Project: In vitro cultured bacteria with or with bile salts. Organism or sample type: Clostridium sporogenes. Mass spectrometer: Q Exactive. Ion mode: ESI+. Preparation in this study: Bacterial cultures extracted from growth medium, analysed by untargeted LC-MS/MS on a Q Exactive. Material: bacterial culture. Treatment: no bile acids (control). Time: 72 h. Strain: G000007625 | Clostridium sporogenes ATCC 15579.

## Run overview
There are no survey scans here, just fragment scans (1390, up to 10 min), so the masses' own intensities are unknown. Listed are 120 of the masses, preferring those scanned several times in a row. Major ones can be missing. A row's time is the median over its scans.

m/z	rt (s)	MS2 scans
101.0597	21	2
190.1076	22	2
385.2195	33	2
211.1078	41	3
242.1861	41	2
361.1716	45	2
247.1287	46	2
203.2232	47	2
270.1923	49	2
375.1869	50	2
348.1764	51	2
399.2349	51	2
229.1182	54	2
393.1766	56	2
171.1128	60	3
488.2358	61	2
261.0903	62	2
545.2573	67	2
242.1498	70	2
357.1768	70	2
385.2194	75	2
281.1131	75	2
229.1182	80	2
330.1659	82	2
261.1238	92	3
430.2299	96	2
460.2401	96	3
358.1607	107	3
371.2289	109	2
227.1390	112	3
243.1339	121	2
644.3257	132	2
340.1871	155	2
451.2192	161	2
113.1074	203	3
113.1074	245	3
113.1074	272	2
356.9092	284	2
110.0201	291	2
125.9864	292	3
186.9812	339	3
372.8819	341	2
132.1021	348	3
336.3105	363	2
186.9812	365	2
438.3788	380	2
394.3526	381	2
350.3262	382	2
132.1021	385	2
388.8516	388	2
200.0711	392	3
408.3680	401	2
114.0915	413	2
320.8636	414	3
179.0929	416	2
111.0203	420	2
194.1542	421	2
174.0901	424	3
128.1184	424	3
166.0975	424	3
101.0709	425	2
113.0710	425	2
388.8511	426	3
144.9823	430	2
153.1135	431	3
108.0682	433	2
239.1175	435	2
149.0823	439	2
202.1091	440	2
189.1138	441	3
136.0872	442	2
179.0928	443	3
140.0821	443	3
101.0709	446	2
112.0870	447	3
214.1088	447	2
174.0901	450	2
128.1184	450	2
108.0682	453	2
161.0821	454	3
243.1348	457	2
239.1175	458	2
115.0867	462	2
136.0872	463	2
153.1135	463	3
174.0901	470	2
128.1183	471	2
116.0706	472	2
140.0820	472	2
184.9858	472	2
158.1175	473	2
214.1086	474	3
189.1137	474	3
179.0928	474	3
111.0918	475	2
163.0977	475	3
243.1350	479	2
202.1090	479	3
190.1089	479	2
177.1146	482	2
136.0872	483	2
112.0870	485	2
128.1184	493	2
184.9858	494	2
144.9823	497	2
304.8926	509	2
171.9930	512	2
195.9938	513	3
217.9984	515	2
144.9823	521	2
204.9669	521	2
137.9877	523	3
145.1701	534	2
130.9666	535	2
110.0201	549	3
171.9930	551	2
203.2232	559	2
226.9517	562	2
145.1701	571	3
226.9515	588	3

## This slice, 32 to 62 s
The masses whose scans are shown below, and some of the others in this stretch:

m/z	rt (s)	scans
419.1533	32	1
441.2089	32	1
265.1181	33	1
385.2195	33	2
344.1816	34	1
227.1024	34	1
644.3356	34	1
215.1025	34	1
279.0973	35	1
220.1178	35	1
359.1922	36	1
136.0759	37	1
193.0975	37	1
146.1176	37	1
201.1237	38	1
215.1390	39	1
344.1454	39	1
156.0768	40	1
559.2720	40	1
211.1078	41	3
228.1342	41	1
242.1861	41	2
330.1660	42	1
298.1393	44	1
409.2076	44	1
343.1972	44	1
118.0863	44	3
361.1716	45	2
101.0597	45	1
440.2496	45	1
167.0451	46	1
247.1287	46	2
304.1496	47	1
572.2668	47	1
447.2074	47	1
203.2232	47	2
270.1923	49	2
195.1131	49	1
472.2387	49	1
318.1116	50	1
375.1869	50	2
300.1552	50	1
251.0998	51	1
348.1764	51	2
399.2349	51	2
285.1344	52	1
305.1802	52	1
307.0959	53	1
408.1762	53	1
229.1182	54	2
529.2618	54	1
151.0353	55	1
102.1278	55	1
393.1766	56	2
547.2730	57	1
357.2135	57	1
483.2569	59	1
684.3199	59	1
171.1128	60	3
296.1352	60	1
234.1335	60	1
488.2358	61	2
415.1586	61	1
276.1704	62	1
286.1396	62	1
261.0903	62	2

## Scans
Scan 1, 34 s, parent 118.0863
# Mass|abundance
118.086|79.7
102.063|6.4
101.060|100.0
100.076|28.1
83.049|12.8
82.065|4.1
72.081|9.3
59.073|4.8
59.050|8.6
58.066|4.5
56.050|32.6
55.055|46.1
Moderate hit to 5-aminopentanoate, NCCCCC(=O)O; C5H11NO2 as [M+H]+. The formula is firmer than the structure. Ambiguous: 3-Amino-2,2-dimethylpropanoic acid (CC(C)(CN)C(=O)O) fits too.
Peak formulas, by exact mass:
  55.055 C4H7+ (CH5NO2 lost)
  56.050 C3H6N+ (C2H6O2 lost)
  58.066 C3H8N+ (C2H4O2 lost)
  59.050 C3H7O+ (C2H5NO lost)
  72.081 C4H10N+ (CH2O2 lost)
  82.065 C5H8N+ (2 H2O lost)
  83.049 C5H7O+ (H2O + NH3 lost)
  100.076 C5H10NO+ (H2O lost)
  101.060 C5H9O2+ (NH3 lost)
  118.086 C5H12NO2+ (precursor)

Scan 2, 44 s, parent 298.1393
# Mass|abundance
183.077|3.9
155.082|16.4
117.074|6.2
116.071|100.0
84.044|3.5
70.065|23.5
Likely formula C13H19N3O5 ([M+H]+, ion C13H20N3O5+).
Candidates for C13H19N3O5 [M+H]+, with the chance of each:
  CC(NC(=O)C1CCC(=O)N1)C(=O)N1CCCC1C(=O)O (in silico): 22%
  something else: 78%
Peak formulas, by exact mass:
  70.065 C4H8N+
  116.071 C5H10NO2+ (C8H10N2O3 lost)
  155.082 C7H11N2O2+ (C6H9NO3 lost)

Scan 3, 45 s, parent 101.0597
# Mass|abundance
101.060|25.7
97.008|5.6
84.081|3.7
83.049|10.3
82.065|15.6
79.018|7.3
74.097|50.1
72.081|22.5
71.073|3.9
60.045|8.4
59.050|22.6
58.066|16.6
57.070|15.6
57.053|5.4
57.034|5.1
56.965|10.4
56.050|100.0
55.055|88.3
Likely formula C5H8O2 ([M+H]+, ion C5H9O2+).

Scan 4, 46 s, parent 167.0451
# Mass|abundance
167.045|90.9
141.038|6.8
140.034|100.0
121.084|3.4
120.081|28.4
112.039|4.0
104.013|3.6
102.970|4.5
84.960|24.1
Likely formula C7H6N2O3 ([M+H]+, ion C7H7N2O3+).
Candidates for C7H6N2O3 [M+H]+, with the chance of each:
  6-carbamoylpyridine-2-carboxylic acid, NC(=O)c1cccc(C(=O)O)n1: 12%
  2-carbamoylpyridine-4-carboxylic acid, NC(=O)c1cc(C(=O)O)ccn1: 8%
  something else: 80%
Peak formulas, by exact mass:
  112.039 C5H6NO2+ (C2HNO lost)
  140.034 C6H6NO3+ (HCN lost)
  167.045 C7H7N2O3+ (precursor)

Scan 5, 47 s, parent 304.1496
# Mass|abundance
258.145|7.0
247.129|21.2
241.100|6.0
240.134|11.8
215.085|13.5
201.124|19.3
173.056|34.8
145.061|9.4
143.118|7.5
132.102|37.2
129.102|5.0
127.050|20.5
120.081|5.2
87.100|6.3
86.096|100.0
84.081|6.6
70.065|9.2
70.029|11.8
Likely formula C12H21N3O6 ([M+H]+, ion C12H22N3O6+).
Candidates for C12H21N3O6 [M+H]+, with the chance of each:
  Asp-Gly-Ile, CCC(C)C(NC(=O)CNC(=O)C(N)CC(=O)O)C(=O)O: 11%
  Asp-Gly-Leu, CC(C)CC(NC(=O)CNC(=O)C(N)CC(=O)O)C(=O)O: 5%
  Gly-Asp-Ile, CCC(C)C(NC(=O)C(CC(=O)O)NC(=O)CN)C(=O)O: 3%
  something else: 81%
Peak formulas, by exact mass:
  70.029 C3H4NO+
  70.065 C4H8N+
  84.081 C5H10N+
  86.096 C5H12N+
  120.081 C8H10N+ (C4H12N2O6 lost)
  127.050 C5H7N2O2+ (C7H15NO4 lost)
  129.102 C6H13N2O+ (C6H9NO5 lost)
  132.102 C6H14NO2+ (C6H8N2O4 lost)
  143.118 C7H15N2O+ (C5H7NO5 lost)
  145.061 C5H9N2O3+ (C7H13NO3 lost)
  173.056 C6H9N2O4+ (C6H13NO2 lost)
  201.124 C9H17N2O3+ (C3H5NO3 lost)
  240.134 C11H18N3O3+ (CH2O2 + H2O lost)
  247.129 C10H19N2O5+ (C2H3NO lost)
  258.145 C11H20N3O4+ (CH2O2 lost)

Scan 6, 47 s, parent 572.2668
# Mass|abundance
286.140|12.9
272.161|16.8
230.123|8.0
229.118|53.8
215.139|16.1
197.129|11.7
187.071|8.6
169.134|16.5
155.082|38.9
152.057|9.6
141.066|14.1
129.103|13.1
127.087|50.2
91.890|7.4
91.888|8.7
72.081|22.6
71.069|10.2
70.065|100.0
Fragments with one fitting formula: 169.134 C9H17N2O+, 155.082 C7H11N2O2+, 141.066 C6H9N2O2+, 129.103 C6H13N2O+, 127.087 C6H11N2O+, 72.081 C4H10N+, 70.065 C4H8N+.

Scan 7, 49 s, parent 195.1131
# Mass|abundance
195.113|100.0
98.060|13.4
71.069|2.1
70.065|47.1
[M+H]+ of C10H14N2O2; a weak lead is O=C1C2CCCN2C(=O)C2CCCN12 or something close to it.
Peak formulas, by exact mass:
  70.065 C4H8N+ (C6H7NO2 lost)
  98.060 C5H8NO+ (C5H7NO lost)
  195.113 C10H15N2O2+ (precursor)

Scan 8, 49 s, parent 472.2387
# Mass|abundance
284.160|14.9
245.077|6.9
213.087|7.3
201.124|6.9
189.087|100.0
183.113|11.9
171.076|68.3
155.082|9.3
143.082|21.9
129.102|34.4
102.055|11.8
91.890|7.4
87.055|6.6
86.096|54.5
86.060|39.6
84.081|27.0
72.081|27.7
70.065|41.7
Likely formula C20H33N5O8 ([M+H]+, ion C20H34N5O8+). A better scan would help confirm this.
Peak formulas, by exact mass:
  70.065 C4H8N+
  72.081 C4H10N+
  84.081 C5H10N+
  86.060 C4H8NO+
  86.096 C5H12N+
  87.055 C3H7N2O+
  102.055 C4H8NO2+
  129.102 C6H13N2O+
  143.082 C6H11N2O2+
  155.082 C7H11N2O2+
  171.076 C7H11N2O3+
  183.113 C9H15N2O2+
  189.087 C7H13N2O4+
  201.124 C9H17N2O3+
  213.087 C9H13N2O4+
  245.077 C9H13N2O6+
  284.160 C13H22N3O4+ (C7H12N2O4 lost)

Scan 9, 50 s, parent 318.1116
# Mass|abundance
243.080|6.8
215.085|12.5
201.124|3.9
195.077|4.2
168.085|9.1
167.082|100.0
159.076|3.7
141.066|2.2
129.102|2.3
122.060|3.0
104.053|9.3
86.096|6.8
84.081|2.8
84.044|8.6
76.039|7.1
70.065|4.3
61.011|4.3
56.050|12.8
Likely formula C12H19N3O5S ([M+H]+, ion C12H20N3O5S+). Likely class: Carboxylic acids and derivatives.
Peak formulas, by exact mass:
  56.050 C3H6N+
  61.011 C2H5S+
  70.065 C4H8N+
  76.039 C2H6NO2+
  84.044 C4H6NO+
  86.096 C5H12N+
  104.053 C4H10NS+
  167.082 C8H11N2O2+ (C4H9NO3S lost)
  195.077 C9H11N2O3+ (C3H9NO2S lost)
  215.085 C9H15N2O2S+ (C3H5NO3 lost)
  243.080 C10H15N2O3S+ (C2H5NO2 lost)

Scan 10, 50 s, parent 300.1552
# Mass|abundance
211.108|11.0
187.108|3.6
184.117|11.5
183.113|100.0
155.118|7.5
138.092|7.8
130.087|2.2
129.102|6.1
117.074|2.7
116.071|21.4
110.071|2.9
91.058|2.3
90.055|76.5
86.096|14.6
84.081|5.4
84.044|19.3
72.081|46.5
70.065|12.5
Likely formula C13H21N3O5 ([M+H]+, ion C13H22N3O5+).
Candidates for C13H21N3O5 [M+H]+, with the chance of each:
  CC(NC(=O)C(NC(=O)C1CCC(=O)N1)C(C)C)C(=O)O (in silico): 11%
  CC(NC(=O)C1CCC(=O)N1)C(=O)NC(C(=O)O)C(C)C (in silico): 3%
  something else: 86%
Peak formulas, by exact mass:
  70.065 C4H8N+
  72.081 C4H10N+
  84.044 C4H6NO+
  84.081 C5H10N+
  86.096 C5H12N+
  90.055 C3H8NO2+
  116.071 C5H10NO2+ (C8H12N2O3 lost)
  129.102 C6H13N2O+ (C7H9NO4 lost)
  138.092 C8H12NO+ (C5H10N2O4 lost)
  155.118 C8H15N2O+ (C5H7NO4 lost)
  183.113 C9H15N2O2+ (C4H7NO3 lost)
  211.108 C10H15N2O3+ (C3H7NO2 lost)

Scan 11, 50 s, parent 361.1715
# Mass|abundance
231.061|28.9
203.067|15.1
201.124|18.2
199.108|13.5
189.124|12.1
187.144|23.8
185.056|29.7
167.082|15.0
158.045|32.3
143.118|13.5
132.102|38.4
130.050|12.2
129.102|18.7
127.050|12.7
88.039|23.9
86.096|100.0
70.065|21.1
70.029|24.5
Best ion formula, uncertain: C14H25N4O7+.
Candidates for C14H24N4O7 [M+H]+, with the chance of each:
  Ile-Asp-Asn, CCC(C)C(N)C(=O)NC(CC(=O)O)C(=O)NC(CC(N)=O)C(=O)O: 6%
  Leu-Asp-Asn, CC(C)CC(N)C(=O)NC(CC(=O)O)C(=O)NC(CC(N)=O)C(=O)O: 5%
  something else: 89%
Peak formulas, by exact mass:
  70.029 C3H4NO+
  70.065 C4H8N+
  86.096 C5H12N+
  88.039 C3H6NO2+
  127.050 C5H7N2O2+
  129.102 C6H13N2O+
  130.050 C5H8NO3+
  132.102 C6H14NO2+
  143.118 C7H15N2O+
  158.045 C6H8NO4+
  167.082 C8H11N2O2+ (C6H14N2O5 lost)
  185.056 C7H9N2O4+ (C7H16N2O3 lost)
  187.144 C9H19N2O2+ (C5H6N2O5 lost)
  189.124 C8H17N2O3+ (C6H8N2O4 lost)
  199.108 C9H15N2O3+ (C5H10N2O4 lost)
  201.124 C9H17N2O3+ (C5H8N2O4 lost)
  203.067 C7H11N2O5+ (C7H14N2O2 lost)
  231.061 C8H11N2O6+ (C6H14N2O lost)

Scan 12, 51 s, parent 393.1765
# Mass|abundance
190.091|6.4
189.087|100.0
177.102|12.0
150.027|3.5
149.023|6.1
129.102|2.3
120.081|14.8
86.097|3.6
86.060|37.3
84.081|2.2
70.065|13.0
Likely formula C18H24N4O6 ([M+H]+, ion C18H25N4O6+).
Candidates for C18H24N4O6 [M+H]+, with the chance of each:
  NC(Cc1ccccc1)C(=O)NCC(=O)N1CC(O)CC1C(=O)NCC(=O)O (in silico): 19%
  NCC(=O)NC(Cc1ccccc1)C(=O)N1CC(O)CC1C(=O)NCC(=O)O (in silico): 3%
  something else: 78%
Peak formulas, by exact mass:
  70.065 C4H8N+
  86.060 C4H8NO+
  120.081 C8H10N+
  149.023 C8H5O3+
  177.102 C10H13N2O+
  189.087 C7H13N2O4+

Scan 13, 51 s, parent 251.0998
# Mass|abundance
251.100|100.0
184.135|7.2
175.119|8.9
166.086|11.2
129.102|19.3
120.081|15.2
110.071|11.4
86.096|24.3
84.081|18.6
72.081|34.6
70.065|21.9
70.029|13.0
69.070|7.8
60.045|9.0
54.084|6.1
Likely formula C10H16N2O4 ([M+Na]+, ion C10H16N2NaO4+). A better scan would help confirm this.
Peak formulas, by exact mass:
  60.045 C2H6NO+ (C8H10NNaO3 lost)
  69.070 C5H9+ (C5H7N2NaO4 lost)
  70.029 C3H4NO+ (C7H12NNaO3 lost)
  70.065 C4H8N+ (C6H8NNaO4 lost)
  72.081 C4H10N+ (C6H6NNaO4 lost)
  84.081 C5H10N+ (C5H6NNaO4 lost)
  86.096 C5H12N+ (C5H4NNaO4 lost)
  120.081 C8H10N+ (C2H6NNaO4 lost)
  129.102 C6H13N2O+ (C4H3NaO3 lost)
  166.086 C9H12NO2+ (CH4NNaO2 lost)
  251.100 C10H16N2NaO4+ (precursor)

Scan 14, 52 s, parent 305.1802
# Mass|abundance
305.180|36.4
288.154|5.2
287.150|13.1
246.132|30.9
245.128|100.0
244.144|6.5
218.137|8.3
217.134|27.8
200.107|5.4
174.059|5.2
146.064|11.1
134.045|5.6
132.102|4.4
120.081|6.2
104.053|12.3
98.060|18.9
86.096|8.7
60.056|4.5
[M+H]+ of C15H21N5O2; a weak lead is N=C(N)NCCCC1NC(=O)C(Cc2ccccc2)NC1=O or something close to it. What was isolated is the M+1 isotope of that ion.

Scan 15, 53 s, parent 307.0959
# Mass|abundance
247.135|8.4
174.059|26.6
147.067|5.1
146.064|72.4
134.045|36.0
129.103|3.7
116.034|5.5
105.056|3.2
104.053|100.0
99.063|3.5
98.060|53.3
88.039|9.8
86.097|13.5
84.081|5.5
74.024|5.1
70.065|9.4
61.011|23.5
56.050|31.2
Likely formula C11H18N2O6S ([M+H]+, ion C11H19N2O6S+).
Candidates for C11H18N2O6S [M+H]+, with the chance of each:
  CSCCC(NC(C)=O)C(=O)NC(CC(=O)O)C(=O)O (in silico): 23%
  something else: 77%
Peak formulas, by exact mass:
  56.050 C3H6N+
  61.011 C2H5S+
  70.065 C4H8N+
  74.024 C2H4NO2+
  84.081 C5H10N+
  86.097 C5H12N+
  88.039 C3H6NO2+
  98.060 C5H8NO+
  104.053 C4H10NS+
  116.034 C4H6NO3+ (C7H13NO3S lost)
  134.045 C4H8NO4+ (C7H11NO2S lost)
  146.064 C6H12NOS+ (C5H7NO5 lost)
  174.059 C7H12NO2S+ (C4H7NO4 lost)

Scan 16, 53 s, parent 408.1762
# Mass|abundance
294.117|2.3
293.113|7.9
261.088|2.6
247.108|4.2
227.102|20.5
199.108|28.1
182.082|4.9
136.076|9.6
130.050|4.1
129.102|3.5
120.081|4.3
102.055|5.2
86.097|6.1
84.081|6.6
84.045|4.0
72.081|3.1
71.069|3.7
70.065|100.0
[M+H]+ of C19H25N3O7; probably Pro-Glu-Tyr, O=C(O)CCC(NC(=O)C1CCCN1)C(=O)NC(Cc1ccc(O)cc1)C(=O)O or a near isomer.
Peak formulas, by exact mass:
  70.065 C4H8N+
  84.045 C4H6NO+
  84.081 C5H10N+
  86.097 C5H12N+
  102.055 C4H8NO2+
  120.081 C8H10N+
  130.050 C5H8NO3+
  136.076 C8H10NO+
  182.082 C9H12NO3+
  199.108 C9H15N2O3+
  227.102 C10H15N2O4+ (C9H11NO3 lost)
  247.108 C13H15N2O3+ (C6H11NO4 lost)
  293.113 C14H17N2O5+ (C5H9NO2 lost)

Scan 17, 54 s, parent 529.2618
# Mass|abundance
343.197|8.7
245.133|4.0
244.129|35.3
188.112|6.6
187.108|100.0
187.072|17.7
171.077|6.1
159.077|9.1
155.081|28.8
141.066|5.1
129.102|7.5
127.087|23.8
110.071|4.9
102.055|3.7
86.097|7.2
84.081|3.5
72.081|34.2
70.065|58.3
Likely formula C22H36N6O9 ([M+H]+, ion C22H37N6O9+).
Peak formulas, by exact mass:
  70.065 C4H8N+
  72.081 C4H10N+
  86.097 C5H12N+
  110.071 C5H8N3+
  127.087 C6H11N2O+
  129.102 C6H13N2O+
  141.066 C6H9N2O2+
  155.081 C7H11N2O2+
  159.077 C6H11N2O3+
  171.077 C7H11N2O3+
  187.072 C7H11N2O4+
  187.108 C8H15N2O3+
  244.129 C10H18N3O4+

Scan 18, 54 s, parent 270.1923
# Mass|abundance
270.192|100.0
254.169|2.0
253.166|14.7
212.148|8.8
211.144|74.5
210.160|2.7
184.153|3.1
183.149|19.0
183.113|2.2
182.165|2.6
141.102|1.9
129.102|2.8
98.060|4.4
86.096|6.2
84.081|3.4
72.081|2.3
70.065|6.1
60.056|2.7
[M+H]+ of C12H23N5O2; a weak lead is cyclo(L-Leu-Arg), CC(C)CC1NC(=O)C(CCCNC(=N)N)NC1=O or something close to it.
Candidates for C12H23N5O2 [M+H]+, with the chance of each:
  cyclo(L-Leu-Arg), CC(C)CC1NC(=O)C(CCCNC(=N)N)NC1=O: 36%
  CCC(C)C1NC(=O)C(CCCNC(=N)N)NC1=O (in silico): 8%
  something else: 56%
Peak formulas, by exact mass:
  70.065 C4H8N+
  84.081 C5H10N+ (C7H14N4O2 lost)
  86.096 C5H12N+ (C7H12N4O2 lost)
  98.060 C5H8NO+ (C7H16N4O lost)
  183.149 C10H19N2O+ (C2H5N3O lost)
  211.144 C11H19N2O2+ (CH5N3 lost)
  253.166 C12H21N4O2+ (NH3 lost)
  270.192 C12H24N5O2+ (precursor)

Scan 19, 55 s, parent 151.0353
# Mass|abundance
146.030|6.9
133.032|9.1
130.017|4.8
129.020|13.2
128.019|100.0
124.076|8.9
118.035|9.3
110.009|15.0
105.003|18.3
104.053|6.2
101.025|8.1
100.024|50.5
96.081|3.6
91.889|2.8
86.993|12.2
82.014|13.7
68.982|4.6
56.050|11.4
Likely magnesium adduct ion: MgC5H7N2O2+.

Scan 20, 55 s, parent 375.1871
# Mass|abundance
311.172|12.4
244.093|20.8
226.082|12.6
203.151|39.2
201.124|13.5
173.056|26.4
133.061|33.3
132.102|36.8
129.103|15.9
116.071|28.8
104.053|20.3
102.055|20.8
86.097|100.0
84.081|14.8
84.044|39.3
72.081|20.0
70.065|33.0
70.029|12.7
Likely formula C15H26N4O7 ([M+H]+, ion C15H27N4O7+).
Peak formulas, by exact mass:
  70.029 C3H4NO+
  70.065 C4H8N+
  72.081 C4H10N+
  84.044 C4H6NO+
  84.081 C5H10N+
  86.097 C5H12N+
  102.055 C4H8NO2+
  116.071 C5H10NO2+
  129.103 C6H13N2O+
  132.102 C6H14NO2+
  133.061 C4H9N2O3+
  173.056 C6H9N2O4+
  201.124 C9H17N2O3+ (C6H10N2O4 lost)
  203.151 C8H19N4O2+ (C7H8O5 lost)
  226.082 C9H12N3O4+ (C6H15NO3 lost)
  244.093 C9H14N3O5+ (C6H13NO2 lost)
  311.172 C14H23N4O4+ (CH2O2 + H2O lost)

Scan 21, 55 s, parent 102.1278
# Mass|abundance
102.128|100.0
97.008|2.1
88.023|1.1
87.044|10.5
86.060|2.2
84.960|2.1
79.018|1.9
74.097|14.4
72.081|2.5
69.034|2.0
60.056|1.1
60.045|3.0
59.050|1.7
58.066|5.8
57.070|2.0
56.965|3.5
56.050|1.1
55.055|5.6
[M+H]+ of C6H15N; best candidate, uncertain: Triethylamine, CCN(CC)CC.
Candidates for C6H15N [M+H]+, with the chance of each:
  Triethylamine, CCN(CC)CC: 60%
  N,N-dimethylbutylamine, CCCCN(C)C: 3%
  something else: 37%
Peak formulas, by exact mass:
  55.055 C4H7+
  57.070 C4H9+ (C2H7N lost)
  58.066 C3H8N+ (C3H8 lost)
  72.081 C4H10N+ (C2H6 lost)
  74.097 C4H12N+ (C2H4 lost)
  102.128 C6H16N+ (precursor)

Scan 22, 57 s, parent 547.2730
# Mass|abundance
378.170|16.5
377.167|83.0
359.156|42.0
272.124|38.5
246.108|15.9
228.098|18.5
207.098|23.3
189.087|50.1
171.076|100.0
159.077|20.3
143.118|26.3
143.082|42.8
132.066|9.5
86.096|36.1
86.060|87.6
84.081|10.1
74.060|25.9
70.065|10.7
Best ion formula, uncertain: C22H39N6O10+.
Candidates for C22H38N6O10 [M+H]+, with the chance of each:
  CC(=O)NC(C)C(=O)NC(CC(=O)O)C(=O)NC(C(=O)NC(CO)C(=O)NC(CC(C)C)C(N)=O)C(C)O: 20%
  something else: 80%
Peak formulas, by exact mass:
  70.065 C4H8N+
  74.060 C3H8NO+
  84.081 C5H10N+
  86.060 C4H8NO+
  86.096 C5H12N+
  132.066 C5H10NO3+
  143.082 C6H11N2O2+
  143.118 C7H15N2O+
  159.077 C6H11N2O3+
  171.076 C7H11N2O3+
  189.087 C7H13N2O4+
  207.098 C7H15N2O5+
  228.098 C9H14N3O4+
  246.108 C9H16N3O5+
  272.124 C11H18N3O5+
  359.156 C14H23N4O7+ (C8H16N2O3 lost)
  377.167 C14H25N4O8+ (C8H14N2O2 lost)

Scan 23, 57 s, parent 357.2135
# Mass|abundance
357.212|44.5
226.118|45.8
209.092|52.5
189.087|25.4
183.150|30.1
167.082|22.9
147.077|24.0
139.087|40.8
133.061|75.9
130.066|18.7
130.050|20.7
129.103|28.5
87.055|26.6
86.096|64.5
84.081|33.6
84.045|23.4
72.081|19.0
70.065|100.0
Likely formula C16H28N4O5 ([M+H]+, ion C16H29N4O5+).
Candidates for C16H28N4O5 [M+H]+, with the chance of each:
  Ile-Pro-Gln, CCC(C)C(N)C(=O)N1CCCC1C(=O)NC(CCC(N)=O)C(=O)O: 21%
  Leu-Pro-Gln, CC(C)CC(N)C(=O)N1CCCC1C(=O)NC(CCC(N)=O)C(=O)O: 19%
  Pro-Ile-Gln, CCC(C)C(NC(=O)C1CCCN1)C(=O)NC(CCC(N)=O)C(=O)O: 8%
  Pro-Gln-Ile, CCC(C)C(NC(=O)C(CCC(N)=O)NC(=O)C1CCCN1)C(=O)O: 3%
  something else: 49%
Peak formulas, by exact mass:
  70.065 C4H8N+
  72.081 C4H10N+
  84.045 C4H6NO+
  84.081 C5H10N+
  86.096 C5H12N+
  87.055 C3H7N2O+
  129.103 C6H13N2O+
  130.050 C5H8NO3+
  130.066 C9H8N+
  133.061 C4H9N2O3+
  139.087 C7H11N2O+
  147.077 C5H11N2O3+
  167.082 C8H11N2O2+ (C8H18N2O3 lost)
  183.150 C10H19N2O+ (C6H10N2O4 lost)
  189.087 C7H13N2O4+ (C9H16N2O lost)
  209.092 C10H13N2O3+ (C6H16N2O2 lost)
  226.118 C10H16N3O3+ (C6H13NO2 lost)
  357.212 C16H29N4O5+ (precursor)

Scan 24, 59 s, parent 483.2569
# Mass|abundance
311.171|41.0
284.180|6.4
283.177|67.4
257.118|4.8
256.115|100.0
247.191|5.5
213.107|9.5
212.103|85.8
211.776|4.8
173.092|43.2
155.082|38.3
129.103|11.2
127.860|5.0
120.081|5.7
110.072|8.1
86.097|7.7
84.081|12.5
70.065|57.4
Fragments with one fitting formula: 173.092 C7H13N2O3+, 155.082 C7H11N2O2+, 129.103 C6H13N2O+, 120.081 C8H10N+, 86.097 C5H12N+, 84.081 C5H10N+, 70.065 C4H8N+.

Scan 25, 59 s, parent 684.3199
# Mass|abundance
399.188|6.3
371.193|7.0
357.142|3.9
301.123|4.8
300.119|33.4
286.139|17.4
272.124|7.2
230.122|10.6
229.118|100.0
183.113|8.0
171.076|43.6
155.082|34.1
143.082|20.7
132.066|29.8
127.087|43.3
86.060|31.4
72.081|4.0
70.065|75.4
Likely formula C29H45N7O12 ([M+H]+, ion C29H46N7O12+). Likely class: Polypeptides.
Peak formulas, by exact mass:
  70.065 C4H8N+
  86.060 C4H8NO+
  127.087 C6H11N2O+
  132.066 C5H10NO3+
  143.082 C6H11N2O2+
  155.082 C7H11N2O2+
  171.076 C7H11N2O3+
  183.113 C9H15N2O2+
  229.118 C10H17N2O4+
  272.124 C11H18N3O5+
  286.139 C12H20N3O5+
  371.193 C16H27N4O6+

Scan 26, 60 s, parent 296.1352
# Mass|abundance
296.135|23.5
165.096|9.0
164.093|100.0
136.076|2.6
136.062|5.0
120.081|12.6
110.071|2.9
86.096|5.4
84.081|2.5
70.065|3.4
[M+H]+ of C12H17N5O4; a weak lead is N6,N6-Dimethyladenosine, CN(C)c1ncnc2c1ncn2C1OC(CO)C(O)C1O or something close to it.
Peak formulas, by exact mass:
  86.096 C5H12N+
  120.081 C8H10N+ (C4H8N4O4 lost)
  136.062 C5H6N5+ (C7H12O4 lost)
  164.093 C7H10N5+ (C5H8O4 lost)
  296.135 C12H18N5O4+ (precursor)

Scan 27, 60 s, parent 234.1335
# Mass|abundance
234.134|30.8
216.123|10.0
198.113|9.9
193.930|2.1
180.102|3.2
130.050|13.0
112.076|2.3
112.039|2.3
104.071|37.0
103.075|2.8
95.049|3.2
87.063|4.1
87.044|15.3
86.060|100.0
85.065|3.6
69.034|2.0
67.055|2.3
C10H19NO5, seen as [M+H]+. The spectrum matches Hopantenic acid, CC(C)(CO)C(O)C(=O)NCCCC(=O)O (MSI level 2).
Peak formulas, by exact mass:
  67.055 C5H7+ (C5H13NO5 lost)
  69.034 C4H5O+ (C6H15NO4 lost)
  85.065 C5H9O+ (C5H11NO4 lost)
  86.060 C4H8NO+ (C6H12O4 lost)
  87.044 C4H7O2+ (piece *CCCC(=O)O)
  95.049 C6H7O+
  103.075 C5H11O2+ (piece *C(O)C(C)(C)CO)
  104.071 C4H10NO2+ (piece *NCCCC(=O)O)
  112.039 C5H6NO2+
  112.076 C6H10NO+ (C4H10O4 lost)
  130.050 C5H8NO3+ (piece *C(=O)NCCCC(=O)O)
  180.102 C10H14NO2+ (3 H2O lost)
  198.113 C10H16NO3+ (2 H2O lost)
  216.123 C10H18NO4+ (H2O lost)
  234.134 C10H20NO5+ (precursor)

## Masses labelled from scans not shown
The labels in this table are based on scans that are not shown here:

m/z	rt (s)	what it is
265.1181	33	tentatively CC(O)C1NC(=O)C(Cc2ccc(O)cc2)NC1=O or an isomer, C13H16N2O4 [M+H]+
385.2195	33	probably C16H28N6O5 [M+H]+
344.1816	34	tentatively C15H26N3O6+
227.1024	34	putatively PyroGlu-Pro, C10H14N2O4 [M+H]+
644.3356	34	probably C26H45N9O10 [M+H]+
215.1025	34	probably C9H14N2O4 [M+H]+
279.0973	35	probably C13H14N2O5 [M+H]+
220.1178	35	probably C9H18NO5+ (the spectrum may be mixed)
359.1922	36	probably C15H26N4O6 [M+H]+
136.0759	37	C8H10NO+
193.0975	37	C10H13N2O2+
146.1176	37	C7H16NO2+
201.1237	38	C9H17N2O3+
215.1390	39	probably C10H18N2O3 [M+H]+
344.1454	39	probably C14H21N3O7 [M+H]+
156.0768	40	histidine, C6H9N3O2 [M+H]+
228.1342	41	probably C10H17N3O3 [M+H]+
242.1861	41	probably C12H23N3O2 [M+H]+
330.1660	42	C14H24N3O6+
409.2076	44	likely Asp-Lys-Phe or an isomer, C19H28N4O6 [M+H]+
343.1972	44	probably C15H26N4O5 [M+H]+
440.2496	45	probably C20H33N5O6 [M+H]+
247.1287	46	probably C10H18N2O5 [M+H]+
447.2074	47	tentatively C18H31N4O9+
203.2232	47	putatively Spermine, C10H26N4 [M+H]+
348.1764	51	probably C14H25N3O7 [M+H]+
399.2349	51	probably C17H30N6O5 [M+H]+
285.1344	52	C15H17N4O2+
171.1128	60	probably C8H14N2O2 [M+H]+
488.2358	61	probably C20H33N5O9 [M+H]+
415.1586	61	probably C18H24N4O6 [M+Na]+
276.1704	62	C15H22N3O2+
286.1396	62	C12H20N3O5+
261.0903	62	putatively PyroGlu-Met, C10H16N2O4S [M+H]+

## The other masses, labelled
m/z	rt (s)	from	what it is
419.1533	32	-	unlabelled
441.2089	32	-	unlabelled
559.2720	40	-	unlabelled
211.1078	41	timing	probably [M+H-NH3]+ of the molecule that gives 228.1342 (C10H17N3O3)
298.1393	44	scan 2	probably C13H19N3O5 [M+H]+
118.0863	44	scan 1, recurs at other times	tentatively 5-aminopentanoate or an isomer, C5H11NO2 [M+H]+ (perhaps background, or a peak's tail)
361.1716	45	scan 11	tentatively C14H25N4O7+
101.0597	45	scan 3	probably C5H8O2 [M+H]+
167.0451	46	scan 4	probably C7H6N2O3 [M+H]+
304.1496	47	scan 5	probably C12H21N3O6 [M+H]+
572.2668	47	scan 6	unlabelled
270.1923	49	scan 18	tentatively cyclo(L-Leu-Arg) or an isomer, C12H23N5O2 [M+H]+
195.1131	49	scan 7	tentatively O=C1C2CCCN2C(=O)C2CCCN12 or an isomer, C10H14N2O2 [M+H]+
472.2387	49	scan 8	probably C20H33N5O8 [M+H]+
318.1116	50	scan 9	probably C12H19N3O5S [M+H]+
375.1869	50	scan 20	probably C15H26N4O7 [M+H]+
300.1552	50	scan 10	probably C13H21N3O5 [M+H]+
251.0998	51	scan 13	probably C10H16N2O4 [M+Na]+
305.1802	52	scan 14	perhaps an isotope peak of C15H22N5O2+
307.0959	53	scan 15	probably C11H18N2O6S [M+H]+
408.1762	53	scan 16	likely Pro-Glu-Tyr or an isomer, C19H25N3O7 [M+H]+
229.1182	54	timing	probably [M+H]+ of the molecule that gives 251.0998 (C10H16N2O4)
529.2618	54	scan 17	probably C22H36N6O9 [M+H]+
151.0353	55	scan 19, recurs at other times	probably a magnesium adduct ion (perhaps background, or a peak's tail)
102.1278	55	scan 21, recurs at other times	tentatively Triethylamine, C6H15N [M+H]+, usually a lab contaminant (perhaps background, or a peak's tail)
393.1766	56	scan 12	probably C18H24N4O6 [M+H]+
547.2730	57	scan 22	tentatively C22H39N6O10+
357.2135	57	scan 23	probably C16H28N4O5 [M+H]+
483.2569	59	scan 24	unlabelled
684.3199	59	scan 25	probably C29H45N7O12 [M+H]+
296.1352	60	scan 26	tentatively N6,N6-Dimethyladenosine or an isomer, C12H17N5O4 [M+H]+
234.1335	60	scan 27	putatively Hopantenic acid, C10H19NO5 [M+H]+

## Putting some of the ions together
- At 41 s, 2 masses probably come from one molecule, C10H17N3O3: 228.1342 [M+H]+ and 211.1078 [M+H-NH3]+.
- At 51 s, 2 masses probably come from one molecule, C10H16N2O4: 251.0998 [M+Na]+ and 229.1182 [M+H]+.